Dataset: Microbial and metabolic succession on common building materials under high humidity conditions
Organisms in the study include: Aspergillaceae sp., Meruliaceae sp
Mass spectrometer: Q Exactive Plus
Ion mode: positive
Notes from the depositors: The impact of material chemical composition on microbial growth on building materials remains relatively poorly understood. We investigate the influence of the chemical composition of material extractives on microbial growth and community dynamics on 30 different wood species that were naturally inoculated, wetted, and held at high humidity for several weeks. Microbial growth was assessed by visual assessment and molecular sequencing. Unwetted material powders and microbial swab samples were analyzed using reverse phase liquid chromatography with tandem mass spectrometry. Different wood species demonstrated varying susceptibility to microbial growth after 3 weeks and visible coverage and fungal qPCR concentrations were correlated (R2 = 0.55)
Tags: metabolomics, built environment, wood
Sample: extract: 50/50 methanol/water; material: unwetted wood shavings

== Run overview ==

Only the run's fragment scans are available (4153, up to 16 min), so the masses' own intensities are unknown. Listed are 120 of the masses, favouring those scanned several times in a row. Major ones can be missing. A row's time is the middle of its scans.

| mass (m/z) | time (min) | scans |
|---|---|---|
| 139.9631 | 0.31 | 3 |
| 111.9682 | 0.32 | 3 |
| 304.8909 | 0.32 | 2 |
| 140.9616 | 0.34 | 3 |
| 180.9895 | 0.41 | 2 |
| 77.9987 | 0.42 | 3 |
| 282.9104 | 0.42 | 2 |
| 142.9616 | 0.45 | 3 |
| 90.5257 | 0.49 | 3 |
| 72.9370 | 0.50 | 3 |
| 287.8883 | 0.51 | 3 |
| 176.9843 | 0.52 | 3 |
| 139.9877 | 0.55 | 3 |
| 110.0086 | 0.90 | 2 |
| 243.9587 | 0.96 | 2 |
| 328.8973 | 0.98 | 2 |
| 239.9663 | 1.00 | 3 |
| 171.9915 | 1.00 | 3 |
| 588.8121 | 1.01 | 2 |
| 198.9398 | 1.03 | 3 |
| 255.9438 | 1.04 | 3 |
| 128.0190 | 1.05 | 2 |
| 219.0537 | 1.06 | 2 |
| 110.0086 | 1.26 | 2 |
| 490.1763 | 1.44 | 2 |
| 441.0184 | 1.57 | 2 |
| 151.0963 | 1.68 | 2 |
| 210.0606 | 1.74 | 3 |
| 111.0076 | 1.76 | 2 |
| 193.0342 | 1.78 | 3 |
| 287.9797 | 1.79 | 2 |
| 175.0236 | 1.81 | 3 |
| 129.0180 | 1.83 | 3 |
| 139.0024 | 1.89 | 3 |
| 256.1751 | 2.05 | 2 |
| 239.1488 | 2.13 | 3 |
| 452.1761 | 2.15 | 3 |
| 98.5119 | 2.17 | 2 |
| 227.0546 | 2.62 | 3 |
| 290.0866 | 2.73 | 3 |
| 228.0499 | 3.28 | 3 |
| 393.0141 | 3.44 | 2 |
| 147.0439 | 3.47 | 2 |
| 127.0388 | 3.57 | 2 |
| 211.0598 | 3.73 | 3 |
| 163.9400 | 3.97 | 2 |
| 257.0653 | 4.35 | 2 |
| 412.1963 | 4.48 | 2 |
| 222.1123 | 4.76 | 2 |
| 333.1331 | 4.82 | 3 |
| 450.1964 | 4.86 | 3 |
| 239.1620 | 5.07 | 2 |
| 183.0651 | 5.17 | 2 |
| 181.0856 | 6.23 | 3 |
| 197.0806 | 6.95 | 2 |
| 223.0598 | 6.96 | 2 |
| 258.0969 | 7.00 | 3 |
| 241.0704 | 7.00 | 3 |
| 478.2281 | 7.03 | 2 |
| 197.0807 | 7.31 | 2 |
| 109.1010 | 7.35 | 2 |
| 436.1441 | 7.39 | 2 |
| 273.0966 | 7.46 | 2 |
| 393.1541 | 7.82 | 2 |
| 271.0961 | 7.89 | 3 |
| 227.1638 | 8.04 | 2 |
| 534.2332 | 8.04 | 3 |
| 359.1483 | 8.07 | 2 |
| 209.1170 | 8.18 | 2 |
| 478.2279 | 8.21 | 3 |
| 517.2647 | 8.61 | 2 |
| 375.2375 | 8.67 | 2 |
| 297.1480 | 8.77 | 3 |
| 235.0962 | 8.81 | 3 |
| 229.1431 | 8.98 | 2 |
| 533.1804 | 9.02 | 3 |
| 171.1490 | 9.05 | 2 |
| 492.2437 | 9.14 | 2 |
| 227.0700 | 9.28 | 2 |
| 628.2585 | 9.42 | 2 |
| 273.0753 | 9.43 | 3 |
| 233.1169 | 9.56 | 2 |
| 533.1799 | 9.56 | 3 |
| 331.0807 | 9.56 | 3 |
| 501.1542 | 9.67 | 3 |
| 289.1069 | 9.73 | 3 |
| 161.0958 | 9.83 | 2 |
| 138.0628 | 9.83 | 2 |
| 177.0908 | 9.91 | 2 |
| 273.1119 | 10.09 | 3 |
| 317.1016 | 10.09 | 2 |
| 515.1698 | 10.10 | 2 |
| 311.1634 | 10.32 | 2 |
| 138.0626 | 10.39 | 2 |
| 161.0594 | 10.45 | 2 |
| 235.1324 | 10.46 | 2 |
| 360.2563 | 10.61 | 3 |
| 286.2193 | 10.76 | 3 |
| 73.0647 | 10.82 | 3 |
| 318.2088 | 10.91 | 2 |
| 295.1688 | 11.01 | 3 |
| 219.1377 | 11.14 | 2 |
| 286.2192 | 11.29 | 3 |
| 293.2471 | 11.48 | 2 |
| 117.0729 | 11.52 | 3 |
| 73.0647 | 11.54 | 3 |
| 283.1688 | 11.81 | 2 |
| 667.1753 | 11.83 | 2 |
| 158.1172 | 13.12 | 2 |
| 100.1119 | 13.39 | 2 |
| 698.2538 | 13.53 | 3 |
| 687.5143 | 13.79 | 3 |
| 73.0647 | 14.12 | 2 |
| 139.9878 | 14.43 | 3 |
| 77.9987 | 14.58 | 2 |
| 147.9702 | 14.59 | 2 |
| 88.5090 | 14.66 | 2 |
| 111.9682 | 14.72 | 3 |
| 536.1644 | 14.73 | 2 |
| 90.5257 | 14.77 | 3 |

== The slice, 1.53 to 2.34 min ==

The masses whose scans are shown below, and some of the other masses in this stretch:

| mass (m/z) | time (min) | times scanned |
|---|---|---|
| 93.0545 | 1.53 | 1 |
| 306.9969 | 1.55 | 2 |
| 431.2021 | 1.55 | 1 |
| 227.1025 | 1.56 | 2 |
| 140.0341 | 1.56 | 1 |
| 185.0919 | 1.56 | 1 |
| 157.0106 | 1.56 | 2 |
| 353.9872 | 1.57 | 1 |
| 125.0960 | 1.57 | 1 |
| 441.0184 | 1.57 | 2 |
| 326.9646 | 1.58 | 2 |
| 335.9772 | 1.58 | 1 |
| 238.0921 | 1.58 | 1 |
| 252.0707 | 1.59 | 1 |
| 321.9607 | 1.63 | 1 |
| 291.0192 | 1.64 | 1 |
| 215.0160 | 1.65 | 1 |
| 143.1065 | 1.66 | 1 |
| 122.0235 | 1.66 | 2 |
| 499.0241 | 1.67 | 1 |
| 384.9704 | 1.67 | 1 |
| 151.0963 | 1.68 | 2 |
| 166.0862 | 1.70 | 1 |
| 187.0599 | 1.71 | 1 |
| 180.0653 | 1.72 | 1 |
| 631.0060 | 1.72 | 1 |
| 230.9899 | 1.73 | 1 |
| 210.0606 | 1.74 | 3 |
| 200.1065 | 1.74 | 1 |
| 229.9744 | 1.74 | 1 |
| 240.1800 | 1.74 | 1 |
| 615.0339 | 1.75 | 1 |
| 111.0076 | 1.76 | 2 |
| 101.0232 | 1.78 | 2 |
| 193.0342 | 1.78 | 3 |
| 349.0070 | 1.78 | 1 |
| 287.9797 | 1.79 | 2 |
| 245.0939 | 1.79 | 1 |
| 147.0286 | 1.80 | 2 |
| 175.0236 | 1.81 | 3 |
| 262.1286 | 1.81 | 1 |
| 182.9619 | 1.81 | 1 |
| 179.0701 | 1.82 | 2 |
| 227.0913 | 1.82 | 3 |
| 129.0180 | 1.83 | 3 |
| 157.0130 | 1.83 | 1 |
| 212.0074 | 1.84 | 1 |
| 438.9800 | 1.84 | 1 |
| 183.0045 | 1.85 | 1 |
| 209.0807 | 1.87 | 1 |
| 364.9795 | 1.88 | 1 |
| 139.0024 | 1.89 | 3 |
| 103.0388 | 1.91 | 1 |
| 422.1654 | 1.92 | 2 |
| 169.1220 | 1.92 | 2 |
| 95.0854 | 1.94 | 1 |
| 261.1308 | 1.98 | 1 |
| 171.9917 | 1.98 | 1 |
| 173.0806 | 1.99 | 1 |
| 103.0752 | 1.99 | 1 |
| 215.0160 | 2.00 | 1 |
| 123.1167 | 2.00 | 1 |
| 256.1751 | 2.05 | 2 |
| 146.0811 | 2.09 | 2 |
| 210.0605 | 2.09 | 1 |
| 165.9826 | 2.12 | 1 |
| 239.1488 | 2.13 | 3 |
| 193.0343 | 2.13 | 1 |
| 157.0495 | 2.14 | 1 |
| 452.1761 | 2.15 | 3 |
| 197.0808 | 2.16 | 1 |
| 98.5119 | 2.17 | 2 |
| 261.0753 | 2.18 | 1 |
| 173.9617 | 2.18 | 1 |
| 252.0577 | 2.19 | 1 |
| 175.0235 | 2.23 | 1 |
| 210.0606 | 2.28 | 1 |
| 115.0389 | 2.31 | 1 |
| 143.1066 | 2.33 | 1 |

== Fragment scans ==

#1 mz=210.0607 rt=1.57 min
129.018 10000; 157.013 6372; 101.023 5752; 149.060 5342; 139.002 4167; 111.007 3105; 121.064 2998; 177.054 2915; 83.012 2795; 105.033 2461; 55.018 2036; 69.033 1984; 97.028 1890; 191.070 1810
C6H12NO7+; most likely C6H8O7 as [M+NH4]+. No structure assigned.
Possible structures for C6H8O7 [M+NH4]+ (probability): 0.07 4,5-dehydro-glucuronic acid, O=C(O)C1=C(O)C(O)C(O)C(O)O1; 0.07 Citric acid, O=C(O)CC(O)(CC(=O)O)C(=O)O; 0.06 5-dehydro-4-deoxy-glucaric acid, O=C(O)C(=O)CC(O)C(O)C(=O)O; 0.06 Isocitric acid, O=C(O)CC(C(=O)O)C(O)C(=O)O; 0.03 Glucaro-1,4-lactone, O=C1OC(C(O)C(=O)O)C(O)C1O; 0.71 not listed
Peak formulas, by exact mass: 55.018 = C3H3O+; 69.033 = C4H5O+; 83.012 = C4H3O2+; 97.028 = C5H5O2+; 101.023 = C4H5O3+; 111.007 = C5H3O3+; 129.018 = C5H5O4+; 157.013 = C6H5O5+ (loss of 2 H2O + NH3)

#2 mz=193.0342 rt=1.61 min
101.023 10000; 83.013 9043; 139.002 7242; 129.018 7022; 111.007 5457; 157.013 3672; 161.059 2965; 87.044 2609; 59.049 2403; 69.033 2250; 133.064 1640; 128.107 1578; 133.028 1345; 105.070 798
Appears at about the same time as scan 1, and together they fit one molecule, C6H8O7, as [M+NH4]+ there and [M+H]+ here. The ion is then C6H9O7+.
Possible structures for C6H8O7 [M+H]+ (probability): 0.42 Citric acid, O=C(O)CC(O)(CC(=O)O)C(=O)O; 0.17 2,3,4,5-tetrahydroxy-6-oxohex-2-enoic acid, O=CC(O)C(O)C(O)=C(O)C(=O)O; 0.05 2-[(3R)-3,5,5-trihydroxy-2-oxooxolan-3-yl]acetic acid, O=C(O)CC1(O)CC(O)(O)OC1=O; 0.05 3,5,6-trihydroxy-4-oxooxane-2-carboxylic acid, O=C1C(O)C(O)OC(C(=O)O)C1O; 0.31 not listed
Peak formulas, by exact mass: 59.049 = C3H7O+; 69.033 = C4H5O+; 83.013 = C4H3O2+; 87.044 = C4H7O2+; 101.023 = C4H5O3+ (loss of C2H4O4); 111.007 = C5H3O3+; 129.018 = C5H5O4+ (loss of CH2O2 + H2O); 157.013 = C6H5O5+ (loss of 2 H2O)

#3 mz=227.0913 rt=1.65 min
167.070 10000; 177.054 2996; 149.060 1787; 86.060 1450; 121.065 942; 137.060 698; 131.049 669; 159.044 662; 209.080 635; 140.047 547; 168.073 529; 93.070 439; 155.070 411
C11H15O5+; most likely C11H14O5 as [M+H]+. No structure assigned.
Peak formulas, by exact mass: 93.070 = C7H9+; 121.065 = C8H9O+; 131.049 = C9H7O+; 137.060 = C8H9O2+ (loss of C3H6O3); 149.060 = C9H9O2+ (loss of C2H6O3); 155.070 = C8H11O3+ (loss of C3H4O2); 159.044 = C10H7O2+; 167.070 = C9H11O3+ (loss of C2H4O2); 177.054 = C10H9O3+; 209.080 = C11H13O4+ (loss of H2O)

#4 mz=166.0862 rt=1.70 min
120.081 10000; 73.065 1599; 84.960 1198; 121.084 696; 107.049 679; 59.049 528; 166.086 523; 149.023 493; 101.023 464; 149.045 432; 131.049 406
Composition C9H12NO2+; not identified further.
Peak formulas, by exact mass: 59.049 = C3H7O+; 73.065 = C4H9O+ (loss of C5H3NO); 107.049 = C7H7O+ (loss of C2H5NO); 120.081 = C8H10N+ (loss of CH2O2); 131.049 = C9H7O+ (loss of H2O + NH3); 166.086 = C9H12NO2+ (precursor)

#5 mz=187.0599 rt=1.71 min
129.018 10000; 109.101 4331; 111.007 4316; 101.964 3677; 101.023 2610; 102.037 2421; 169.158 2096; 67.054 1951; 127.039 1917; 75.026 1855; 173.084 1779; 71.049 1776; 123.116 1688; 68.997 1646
C8H11O5+; most likely C8H10O5 as [M+H]+. No structure assigned.
Peak formulas, by exact mass: 67.054 = C5H7+; 68.997 = C3HO2+; 71.049 = C4H7O+; 101.023 = C4H5O3+ (loss of C4H6O2); 111.007 = C5H3O3+ (loss of C3H8O2); 127.039 = C6H7O3+ (loss of C2H4O2); 129.018 = C5H5O4+ (loss of C3H6O)

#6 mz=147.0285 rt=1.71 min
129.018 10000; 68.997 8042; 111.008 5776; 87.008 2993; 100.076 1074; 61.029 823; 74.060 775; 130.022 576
Composition C5H7O5+; not identified further. Possibly formed in the source.
Peak formulas, by exact mass: 61.029 = C2H5O2+ (loss of C3H2O3); 68.997 = C3HO2+ (loss of C2H6O3); 87.008 = C3H3O3+ (loss of C2H4O2); 111.008 = C5H3O3+ (loss of 2 H2O); 129.018 = C5H5O4+ (loss of H2O)

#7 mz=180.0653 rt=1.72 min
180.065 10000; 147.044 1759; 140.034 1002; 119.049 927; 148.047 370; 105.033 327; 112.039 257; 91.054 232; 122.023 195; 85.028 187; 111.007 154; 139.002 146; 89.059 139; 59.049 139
C9H10NO3+; most likely C9H9NO3 as [M+H]+. No structure assigned.
Peak formulas, by exact mass: 59.049 = C3H7O+; 85.028 = C4H5O2+ (loss of C5H5NO); 91.054 = C7H7+ (loss of C2H3NO3); 105.033 = C7H5O+ (loss of C2H5NO2); 111.007 = C5H3O3+ (loss of C4H7N); 112.039 = C5H6NO2+ (loss of C4H4O); 119.049 = C8H7O+ (loss of CH3NO2); 122.023 = C6H4NO2+ (loss of C3H6O); 140.034 = C6H6NO3+ (loss of C3H4); 180.065 = C9H10NO3+ (precursor)

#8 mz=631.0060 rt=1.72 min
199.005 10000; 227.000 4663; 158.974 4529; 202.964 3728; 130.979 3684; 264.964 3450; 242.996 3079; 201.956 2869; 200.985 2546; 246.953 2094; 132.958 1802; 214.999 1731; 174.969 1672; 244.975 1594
Likely inorganic or metal-containing ion.

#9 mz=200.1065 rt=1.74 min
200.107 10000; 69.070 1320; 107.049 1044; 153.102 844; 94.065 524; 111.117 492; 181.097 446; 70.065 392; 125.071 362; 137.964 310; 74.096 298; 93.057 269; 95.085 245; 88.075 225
C13H14NO+; most likely C13H13NO as [M+H]+. No structure assigned.
Peak formulas, by exact mass: 69.070 = C5H9+; 70.065 = C4H8N+; 93.057 = C6H7N+•; 94.065 = C6H8N+; 95.085 = C7H11+; 107.049 = C7H7O+ (loss of C6H7N); 200.107 = C13H14NO+ (precursor)

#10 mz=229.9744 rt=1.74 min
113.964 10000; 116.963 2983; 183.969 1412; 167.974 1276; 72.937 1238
Likely inorganic or metal-containing ion.

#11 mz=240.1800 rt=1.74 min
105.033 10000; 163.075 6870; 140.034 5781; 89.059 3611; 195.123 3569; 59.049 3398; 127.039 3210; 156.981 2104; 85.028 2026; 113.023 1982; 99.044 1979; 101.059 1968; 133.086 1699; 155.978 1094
Composition C10H26NO5+; not identified further. This scan alone may not settle the call.

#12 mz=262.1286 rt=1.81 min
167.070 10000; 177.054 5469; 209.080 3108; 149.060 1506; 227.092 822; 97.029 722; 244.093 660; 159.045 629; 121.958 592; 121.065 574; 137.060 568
Tentatively 1-(4-hydroxy-3,5-dimethoxyphenyl)propane-1,2,3-triol, COc1cc(C(O)C(O)CO)cc(OC)c1O (C11H16O6, [M+NH4]+). Class: Phenols.
Possible structures for C11H16O6 [M+NH4]+ (probability): 0.51 1-(4-hydroxy-3,5-dimethoxyphenyl)propane-1,2,3-triol, COc1cc(C(O)C(O)CO)cc(OC)c1O; 0.49 not listed
Peak formulas, by exact mass: 97.029 = C5H5O2+; 121.065 = C8H9O+; 137.060 = C8H9O2+; 149.060 = C9H9O2+; 159.045 = C10H7O2+; 167.070 = C9H11O3+; 177.054 = C10H9O3+; 209.080 = C11H13O4+ (loss of 2 H2O + NH3); 227.092 = C11H15O5+ (loss of H2O + NH3)

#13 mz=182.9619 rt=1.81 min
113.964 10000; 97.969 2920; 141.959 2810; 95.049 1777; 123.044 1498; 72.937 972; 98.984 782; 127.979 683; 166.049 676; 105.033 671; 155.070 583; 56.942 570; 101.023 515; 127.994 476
Probably not a sample metabolite as such: iron adduct ion, FeC5H5NO3+.

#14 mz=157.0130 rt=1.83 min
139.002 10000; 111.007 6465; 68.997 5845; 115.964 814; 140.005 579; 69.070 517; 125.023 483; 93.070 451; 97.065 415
C6H5O5+; most likely C6H4O5 as [M+H]+. No structure assigned.
Possible structures for C6H4O5 [M+H]+ (probability): 0.11 2-hydroxy-6-oxopyran-4-carboxylic acid, O=C(O)c1cc(O)oc(=O)c1; 0.08 2,5-Furandicarboxylic acid, O=C(O)c1ccc(C(=O)O)o1; 0.06 4-hydroxy-6-oxopyran-3-carboxylic acid, O=C(O)c1coc(=O)cc1O; 0.05 4-hydroxy-6-oxopyran-2-carboxylic acid, O=C(O)c1cc(O)cc(=O)o1; 0.70 not listed
Peak formulas, by exact mass: 68.997 = C3HO2+ (loss of C3H4O3); 111.007 = C5H3O3+ (loss of CH2O2)

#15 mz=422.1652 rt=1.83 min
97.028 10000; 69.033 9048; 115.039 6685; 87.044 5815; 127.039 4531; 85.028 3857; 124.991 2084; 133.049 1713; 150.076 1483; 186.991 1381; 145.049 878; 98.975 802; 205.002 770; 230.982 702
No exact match. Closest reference: Darendoside A, OCC1OC(OCCc2ccc(O)cc2)C(OC2OCC(O)(CO)C2O)C(O)C1O ([M+NH4]+ 450.1970), shifted by -28.0313 (-C2H4). (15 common, 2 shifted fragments) Likely C17H24O11, observed as [M+NH4]+. The formula is firmer than the structure.
Peak formulas, by exact mass: 69.033 = C4H5O+; 85.028 = C4H5O2+; 87.044 = C4H7O2+; 97.028 = C5H5O2+; 115.039 = C5H7O3+; 127.039 = C6H7O3+; 133.049 = C5H9O4+; 145.049 = C6H9O4+; 150.076 = C5H12NO4+

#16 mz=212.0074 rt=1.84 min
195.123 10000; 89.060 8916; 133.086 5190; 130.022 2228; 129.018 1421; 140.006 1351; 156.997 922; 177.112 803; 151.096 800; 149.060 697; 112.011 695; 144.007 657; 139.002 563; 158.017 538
No formula scored well. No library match.

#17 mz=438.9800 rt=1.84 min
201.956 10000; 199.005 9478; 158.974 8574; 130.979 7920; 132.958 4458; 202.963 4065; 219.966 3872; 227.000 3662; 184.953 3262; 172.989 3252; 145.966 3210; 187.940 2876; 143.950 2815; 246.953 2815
Likely inorganic or metal-containing ion.

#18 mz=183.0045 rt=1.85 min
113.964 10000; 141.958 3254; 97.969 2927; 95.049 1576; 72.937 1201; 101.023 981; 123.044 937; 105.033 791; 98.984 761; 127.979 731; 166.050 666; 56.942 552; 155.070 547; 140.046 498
Fragments with one fitting formula: 101.023 C4H5O3+. No formula scored well. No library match.

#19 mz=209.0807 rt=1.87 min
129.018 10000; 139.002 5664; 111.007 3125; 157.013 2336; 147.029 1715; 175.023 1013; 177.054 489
Composition C11H13O4+; not identified further.
Peak formulas, by exact mass: 111.007 = C5H3O3+ (loss of C6H10O); 129.018 = C5H5O4+ (loss of C6H8); 177.054 = C10H9O3+ (loss of CH4O)

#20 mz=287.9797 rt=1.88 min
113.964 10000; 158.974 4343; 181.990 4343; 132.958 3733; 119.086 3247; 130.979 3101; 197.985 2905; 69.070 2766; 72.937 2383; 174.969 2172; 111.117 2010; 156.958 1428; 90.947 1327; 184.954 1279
Likely inorganic or metal-containing ion.

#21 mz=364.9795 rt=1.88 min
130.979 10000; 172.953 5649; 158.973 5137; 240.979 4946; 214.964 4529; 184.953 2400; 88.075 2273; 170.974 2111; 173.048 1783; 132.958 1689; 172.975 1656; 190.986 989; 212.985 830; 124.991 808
Likely inorganic or metal-containing ion.

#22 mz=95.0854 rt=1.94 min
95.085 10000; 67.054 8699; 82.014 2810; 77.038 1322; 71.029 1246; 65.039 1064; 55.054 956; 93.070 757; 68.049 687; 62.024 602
Composition C7H11+; not identified further. Possibly formed in the source.
Peak formulas, by exact mass: 55.054 = C4H7+ (loss of C3H4); 65.039 = C5H5+ (loss of C2H6); 67.054 = C5H7+ (loss of C2H4); 95.085 = C7H11+ (precursor)

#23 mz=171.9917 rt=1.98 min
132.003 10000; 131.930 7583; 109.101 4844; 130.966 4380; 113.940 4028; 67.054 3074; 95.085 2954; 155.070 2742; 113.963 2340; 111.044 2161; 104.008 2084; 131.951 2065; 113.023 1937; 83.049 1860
No formula scored well. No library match.

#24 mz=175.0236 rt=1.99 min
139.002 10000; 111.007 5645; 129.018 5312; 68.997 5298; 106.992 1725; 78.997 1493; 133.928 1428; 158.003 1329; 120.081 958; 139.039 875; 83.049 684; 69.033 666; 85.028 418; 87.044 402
This mass peaks at the same time as that of scan 1, and the two masses fit one molecule, C6H8O7, as [M+NH4]+ there and [M+H-H2O]+ here. The ion is then C6H7O6+.
Peak formulas, by exact mass: 68.997 = C3HO2+; 69.033 = C4H5O+; 85.028 = C4H5O2+ (loss of C2H2O4); 87.044 = C4H7O2+ (loss of C2O4); 111.007 = C5H3O3+ (loss of CH2O2 + H2O); 129.018 = C5H5O4+ (loss of CH2O2)

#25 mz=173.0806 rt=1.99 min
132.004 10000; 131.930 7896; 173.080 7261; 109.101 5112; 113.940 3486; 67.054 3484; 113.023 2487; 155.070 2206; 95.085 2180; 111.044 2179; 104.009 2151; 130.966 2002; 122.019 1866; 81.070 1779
Ion formula probably C8H13O4+. Possibly formed in the source. Much of the strong signal is not assigned to this ion.

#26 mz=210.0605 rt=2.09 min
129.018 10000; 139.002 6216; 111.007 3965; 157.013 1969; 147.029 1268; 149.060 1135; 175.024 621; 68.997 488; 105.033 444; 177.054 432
Likely Citric acid, O=C(O)CC(O)(CC(=O)O)C(=O)O (C6H8O7, [M+NH4]+).
Possible structures for C6H8O7 [M+NH4]+ (probability): 0.82 Citric acid, O=C(O)CC(O)(CC(=O)O)C(=O)O; 0.18 not listed
Peak formulas, by exact mass: 68.997 = C3HO2+; 111.007 = C5H3O3+; 129.018 = C5H5O4+; 147.029 = C5H7O5+ (loss of CH5NO2); 157.013 = C6H5O5+ (loss of 2 H2O + NH3); 175.024 = C6H7O6+ (loss of H2O + NH3)

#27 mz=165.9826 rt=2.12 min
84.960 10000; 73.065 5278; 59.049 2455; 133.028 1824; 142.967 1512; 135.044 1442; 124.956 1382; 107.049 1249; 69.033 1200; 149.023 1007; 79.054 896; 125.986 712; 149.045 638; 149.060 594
No formula scored well. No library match.

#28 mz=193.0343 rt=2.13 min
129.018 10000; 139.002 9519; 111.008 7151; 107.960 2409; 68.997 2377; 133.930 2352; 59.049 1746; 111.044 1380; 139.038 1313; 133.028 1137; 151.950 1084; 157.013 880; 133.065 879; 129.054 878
Elutes with scan 26, and the two masses fit one molecule, C6H8O7, as [M+NH4]+ there and [M+H]+ here. Level 3: C6H8O7 | [M+H]+ | Citric acid or isomer | O=C(O)CC(O)(CC(=O)O)C(=O)O.
Peak formulas, by exact mass: 68.997 = C3HO2+; 111.008 = C5H3O3+; 129.018 = C5H5O4+ (loss of CH2O2 + H2O); 157.013 = C6H5O5+ (loss of 2 H2O)

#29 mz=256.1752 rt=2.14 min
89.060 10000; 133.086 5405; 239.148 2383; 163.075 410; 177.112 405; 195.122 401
C10H22O6, seen as [M+NH4]+; assigned to pentaethylene glycol, OCCOCCOCCOCCOCCO.
Possible structures for C10H22O6 [M+NH4]+ (probability): 0.91 pentaethylene glycol, OCCOCCOCCOCCOCCO; 0.09 not listed
Peak formulas, by exact mass: 89.060 = C4H9O2+; 133.086 = C6H13O3+; 177.112 = C8H17O4+; 195.122 = C8H19O5+ (loss of C2H7NO); 239.148 = C10H23O6+ (loss of NH3)

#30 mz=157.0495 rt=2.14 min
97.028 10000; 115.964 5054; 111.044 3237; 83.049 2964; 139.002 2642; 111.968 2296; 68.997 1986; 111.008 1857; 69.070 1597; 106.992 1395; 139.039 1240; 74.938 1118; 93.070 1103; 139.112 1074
C7H9O4+; most likely C7H8O4 as [M+H]+. No structure assigned.
Possible structures for C7H8O4 [M+H]+ (probability): 0.07 [(2R)-4-methyl-5-oxo-2H-furan-2-yl] acetate, CC(=O)OC1C=C(C)C(=O)O1; 0.03 4-carboxymethyl-3-methylbut-2-en-1,4-olide, CC1=CC(=O)OC1CC(=O)O; 0.90 not listed
Peak formulas, by exact mass: 68.997 = C3HO2+ (loss of C4H8O2); 69.070 = C5H9+ (loss of C2O4); 83.049 = C5H7O+ (loss of C2H2O3); 97.028 = C5H5O2+ (loss of C2H4O2); 111.008 = C5H3O3+ (loss of C2H6O); 111.044 = C6H7O2+ (loss of CH2O2); 139.039 = C7H7O3+ (loss of H2O)

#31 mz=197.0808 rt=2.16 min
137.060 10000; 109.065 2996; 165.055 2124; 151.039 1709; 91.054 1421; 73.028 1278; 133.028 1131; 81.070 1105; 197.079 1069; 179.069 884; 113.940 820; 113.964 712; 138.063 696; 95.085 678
Composition C10H13O4+; not identified further.
Peak formulas, by exact mass: 73.028 = C3H5O2+; 81.070 = C6H9+; 91.054 = C7H7+; 95.085 = C7H11+; 109.065 = C7H9O+ (loss of C3H4O3); 133.028 = C8H5O2+; 137.060 = C8H9O2+ (loss of C2H4O2); 151.039 = C8H7O3+ (loss of C2H6O); 165.055 = C9H9O3+ (loss of CH4O); 179.069 = C10H11O3+ (loss of H2O); 197.079 = C10H13O4+ (precursor)

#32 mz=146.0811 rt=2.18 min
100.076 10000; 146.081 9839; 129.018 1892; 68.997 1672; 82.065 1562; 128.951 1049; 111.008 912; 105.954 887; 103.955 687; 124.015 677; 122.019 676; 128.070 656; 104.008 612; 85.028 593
C6H12NO3+; most likely C6H11NO3 as [M+H]+. No structure assigned. Class: Carboxylic acids and derivatives.
Peak formulas, by exact mass: 68.997 = C3HO2+; 82.065 = C5H8N+ (loss of CH2O2 + H2O); 85.028 = C4H5O2+ (loss of C2H7NO); 100.076 = C5H10NO+ (loss of CH2O2); 128.070 = C6H10NO2+ (loss of H2O); 146.081 = C6H12NO3+ (precursor)

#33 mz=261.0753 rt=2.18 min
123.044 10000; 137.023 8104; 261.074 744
C14H13O5+; most likely C14H12O5 as [M+H]+. No structure assigned.
Peak formulas, by exact mass: 123.044 = C7H7O2+; 137.023 = C7H5O3+; 261.074 = C14H13O5+ (precursor)

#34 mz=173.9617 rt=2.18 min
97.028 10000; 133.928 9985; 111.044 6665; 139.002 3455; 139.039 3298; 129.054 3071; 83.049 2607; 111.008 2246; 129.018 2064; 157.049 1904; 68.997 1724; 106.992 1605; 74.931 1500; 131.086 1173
No formula scored well. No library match.

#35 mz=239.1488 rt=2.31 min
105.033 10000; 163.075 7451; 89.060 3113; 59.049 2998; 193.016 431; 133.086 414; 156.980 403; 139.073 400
Appears at about the same time as scan 29, and the two masses fit one molecule, C10H22O6, as [M+NH4]+ there and [M+H]+ here. Tentatively pentaethylene glycol, OCCOCCOCCOCCOCCO (C10H22O6, [M+H]+).
Possible structures for C10H22O6 [M+H]+ (probability): 0.51 pentaethylene glycol, OCCOCCOCCOCCOCCO; 0.49 not listed
Peak formulas, by exact mass: 59.049 = C3H7O+; 89.060 = C4H9O2+; 105.033 = C7H5O+; 133.086 = C6H13O3+

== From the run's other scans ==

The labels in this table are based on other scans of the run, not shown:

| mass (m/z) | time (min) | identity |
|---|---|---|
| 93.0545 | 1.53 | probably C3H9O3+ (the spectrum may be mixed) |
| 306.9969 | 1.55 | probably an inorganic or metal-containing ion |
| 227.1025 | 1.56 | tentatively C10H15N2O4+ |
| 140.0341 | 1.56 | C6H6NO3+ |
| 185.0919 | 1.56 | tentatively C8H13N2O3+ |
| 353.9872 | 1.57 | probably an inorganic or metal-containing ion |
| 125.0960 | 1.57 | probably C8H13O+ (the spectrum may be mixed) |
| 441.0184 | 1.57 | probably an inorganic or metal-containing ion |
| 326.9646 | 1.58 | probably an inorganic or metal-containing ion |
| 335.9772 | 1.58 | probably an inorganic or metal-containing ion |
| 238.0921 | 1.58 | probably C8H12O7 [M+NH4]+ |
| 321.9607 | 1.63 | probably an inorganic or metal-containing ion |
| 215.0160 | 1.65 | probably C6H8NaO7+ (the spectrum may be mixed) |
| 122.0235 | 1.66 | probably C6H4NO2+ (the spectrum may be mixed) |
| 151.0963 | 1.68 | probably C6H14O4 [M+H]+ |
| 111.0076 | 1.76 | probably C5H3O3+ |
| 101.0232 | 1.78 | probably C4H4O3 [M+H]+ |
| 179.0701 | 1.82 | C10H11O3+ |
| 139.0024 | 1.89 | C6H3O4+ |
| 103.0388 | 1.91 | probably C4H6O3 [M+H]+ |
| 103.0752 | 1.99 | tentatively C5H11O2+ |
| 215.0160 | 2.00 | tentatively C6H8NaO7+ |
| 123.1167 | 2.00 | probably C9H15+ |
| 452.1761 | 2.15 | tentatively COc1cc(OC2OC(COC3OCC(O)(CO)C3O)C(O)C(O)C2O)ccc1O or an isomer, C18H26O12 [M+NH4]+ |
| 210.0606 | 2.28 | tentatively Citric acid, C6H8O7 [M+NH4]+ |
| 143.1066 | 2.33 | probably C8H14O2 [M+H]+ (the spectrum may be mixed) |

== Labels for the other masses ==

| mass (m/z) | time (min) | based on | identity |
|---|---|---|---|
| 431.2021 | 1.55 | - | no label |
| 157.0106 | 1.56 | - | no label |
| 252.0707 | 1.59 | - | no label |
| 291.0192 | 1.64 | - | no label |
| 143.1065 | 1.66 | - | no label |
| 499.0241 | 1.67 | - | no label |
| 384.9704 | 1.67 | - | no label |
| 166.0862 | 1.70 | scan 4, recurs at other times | C9H12NO2+ (perhaps background, or a peak's tail) |
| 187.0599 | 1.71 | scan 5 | probably C8H10O5 [M+H]+ |
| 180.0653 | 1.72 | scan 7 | probably C9H9NO3 [M+H]+ |
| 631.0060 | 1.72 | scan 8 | probably an inorganic or metal-containing ion |
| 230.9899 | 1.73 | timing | probably [M+K]+ of the molecule that gives 193.0342 (C6H8O7) |
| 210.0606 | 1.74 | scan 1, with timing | probably [M+NH4]+ of the molecule that gives 193.0342 (C6H8O7) |
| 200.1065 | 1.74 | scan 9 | probably C13H13NO [M+H]+ |
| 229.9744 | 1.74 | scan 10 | probably an inorganic or metal-containing ion |
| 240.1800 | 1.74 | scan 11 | probably C10H26NO5+ |
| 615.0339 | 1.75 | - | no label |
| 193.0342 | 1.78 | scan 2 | probably C6H8O7 [M+H]+ |
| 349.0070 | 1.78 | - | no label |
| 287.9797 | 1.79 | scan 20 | probably an inorganic or metal-containing ion |
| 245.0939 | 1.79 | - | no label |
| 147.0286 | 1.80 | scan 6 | C5H7O5+ |
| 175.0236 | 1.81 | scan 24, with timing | probably [M+H-H2O]+ of the molecule that gives 193.0342 (C6H8O7) |
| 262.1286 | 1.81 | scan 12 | tentatively 1-(4-hydroxy-3,5-dimethoxyphenyl)propane-1,2,3-triol, C11H16O6 [M+NH4]+ |
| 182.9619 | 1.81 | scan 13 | probably an iron adduct ion |
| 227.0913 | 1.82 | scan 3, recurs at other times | probably C11H14O5 [M+H]+ (perhaps background, or a peak's tail) |
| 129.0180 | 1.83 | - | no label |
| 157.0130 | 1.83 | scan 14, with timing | probably [M+H-2H2O]+ of the molecule that gives 193.0342 (C6H8O7) |
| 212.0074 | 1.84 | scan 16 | no label |
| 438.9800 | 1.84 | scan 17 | probably an inorganic or metal-containing ion |
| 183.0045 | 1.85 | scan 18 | no label |
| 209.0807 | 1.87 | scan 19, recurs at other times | C11H13O4+ (perhaps background, or a peak's tail) |
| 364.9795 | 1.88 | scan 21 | probably an inorganic or metal-containing ion |
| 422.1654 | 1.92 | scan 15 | probably C17H24O11 [M+NH4]+ |
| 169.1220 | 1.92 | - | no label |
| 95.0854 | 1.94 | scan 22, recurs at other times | C7H11+ (perhaps background, or a peak's tail) |
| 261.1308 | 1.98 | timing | probably [M+Na]+ of the molecule that gives 256.1751 (pentaethylene glycol), usually a lab contaminant |
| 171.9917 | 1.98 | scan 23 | no label |
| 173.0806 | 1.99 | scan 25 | tentatively C8H13O4+ (the spectrum may be mixed) |
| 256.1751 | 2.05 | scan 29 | pentaethylene glycol, C10H22O6 [M+NH4]+, usually a lab contaminant |
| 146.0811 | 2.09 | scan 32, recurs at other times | probably C6H11NO3 [M+H]+ (perhaps background, or a peak's tail) |
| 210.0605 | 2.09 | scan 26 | likely Citric acid, C6H8O7 [M+NH4]+ |
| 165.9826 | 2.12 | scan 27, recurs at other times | no label (perhaps background, or a peak's tail) |
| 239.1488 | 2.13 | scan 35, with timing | probably [M+H]+ of the molecule that gives 256.1751 (pentaethylene glycol), usually a lab contaminant |
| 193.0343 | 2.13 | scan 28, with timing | probably [M+H]+ of the molecule that gives 210.0605 (likely Citric acid) |
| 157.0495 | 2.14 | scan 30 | probably C7H8O4 [M+H]+ |
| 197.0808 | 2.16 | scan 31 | C10H13O4+ |
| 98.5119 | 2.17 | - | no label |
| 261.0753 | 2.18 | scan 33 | probably C14H12O5 [M+H]+ |
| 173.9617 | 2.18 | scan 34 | no label |
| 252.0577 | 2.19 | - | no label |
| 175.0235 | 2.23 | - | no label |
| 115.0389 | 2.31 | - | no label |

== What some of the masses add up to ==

- At 1.78 min, 5 masses probably come from one molecule, C6H8O7: 193.0342 [M+H]+, 210.0606 [M+NH4]+, 230.9899 [M+K]+, 175.0236 [M+H-H2O]+ and 157.0130 [M+H-2H2O]+.
- At 2.05 min, 3 masses probably come from one molecule, pentaethylene glycol (C10H22O6), usually a lab contaminant: 256.1751 [M+NH4]+, 239.1488 [M+H]+ and 261.1308 [M+Na]+.
- At 2.09 min, 2 masses probably come from one molecule, likely Citric acid (C6H8O7): 210.0605 [M+NH4]+ and 193.0343 [M+H]+.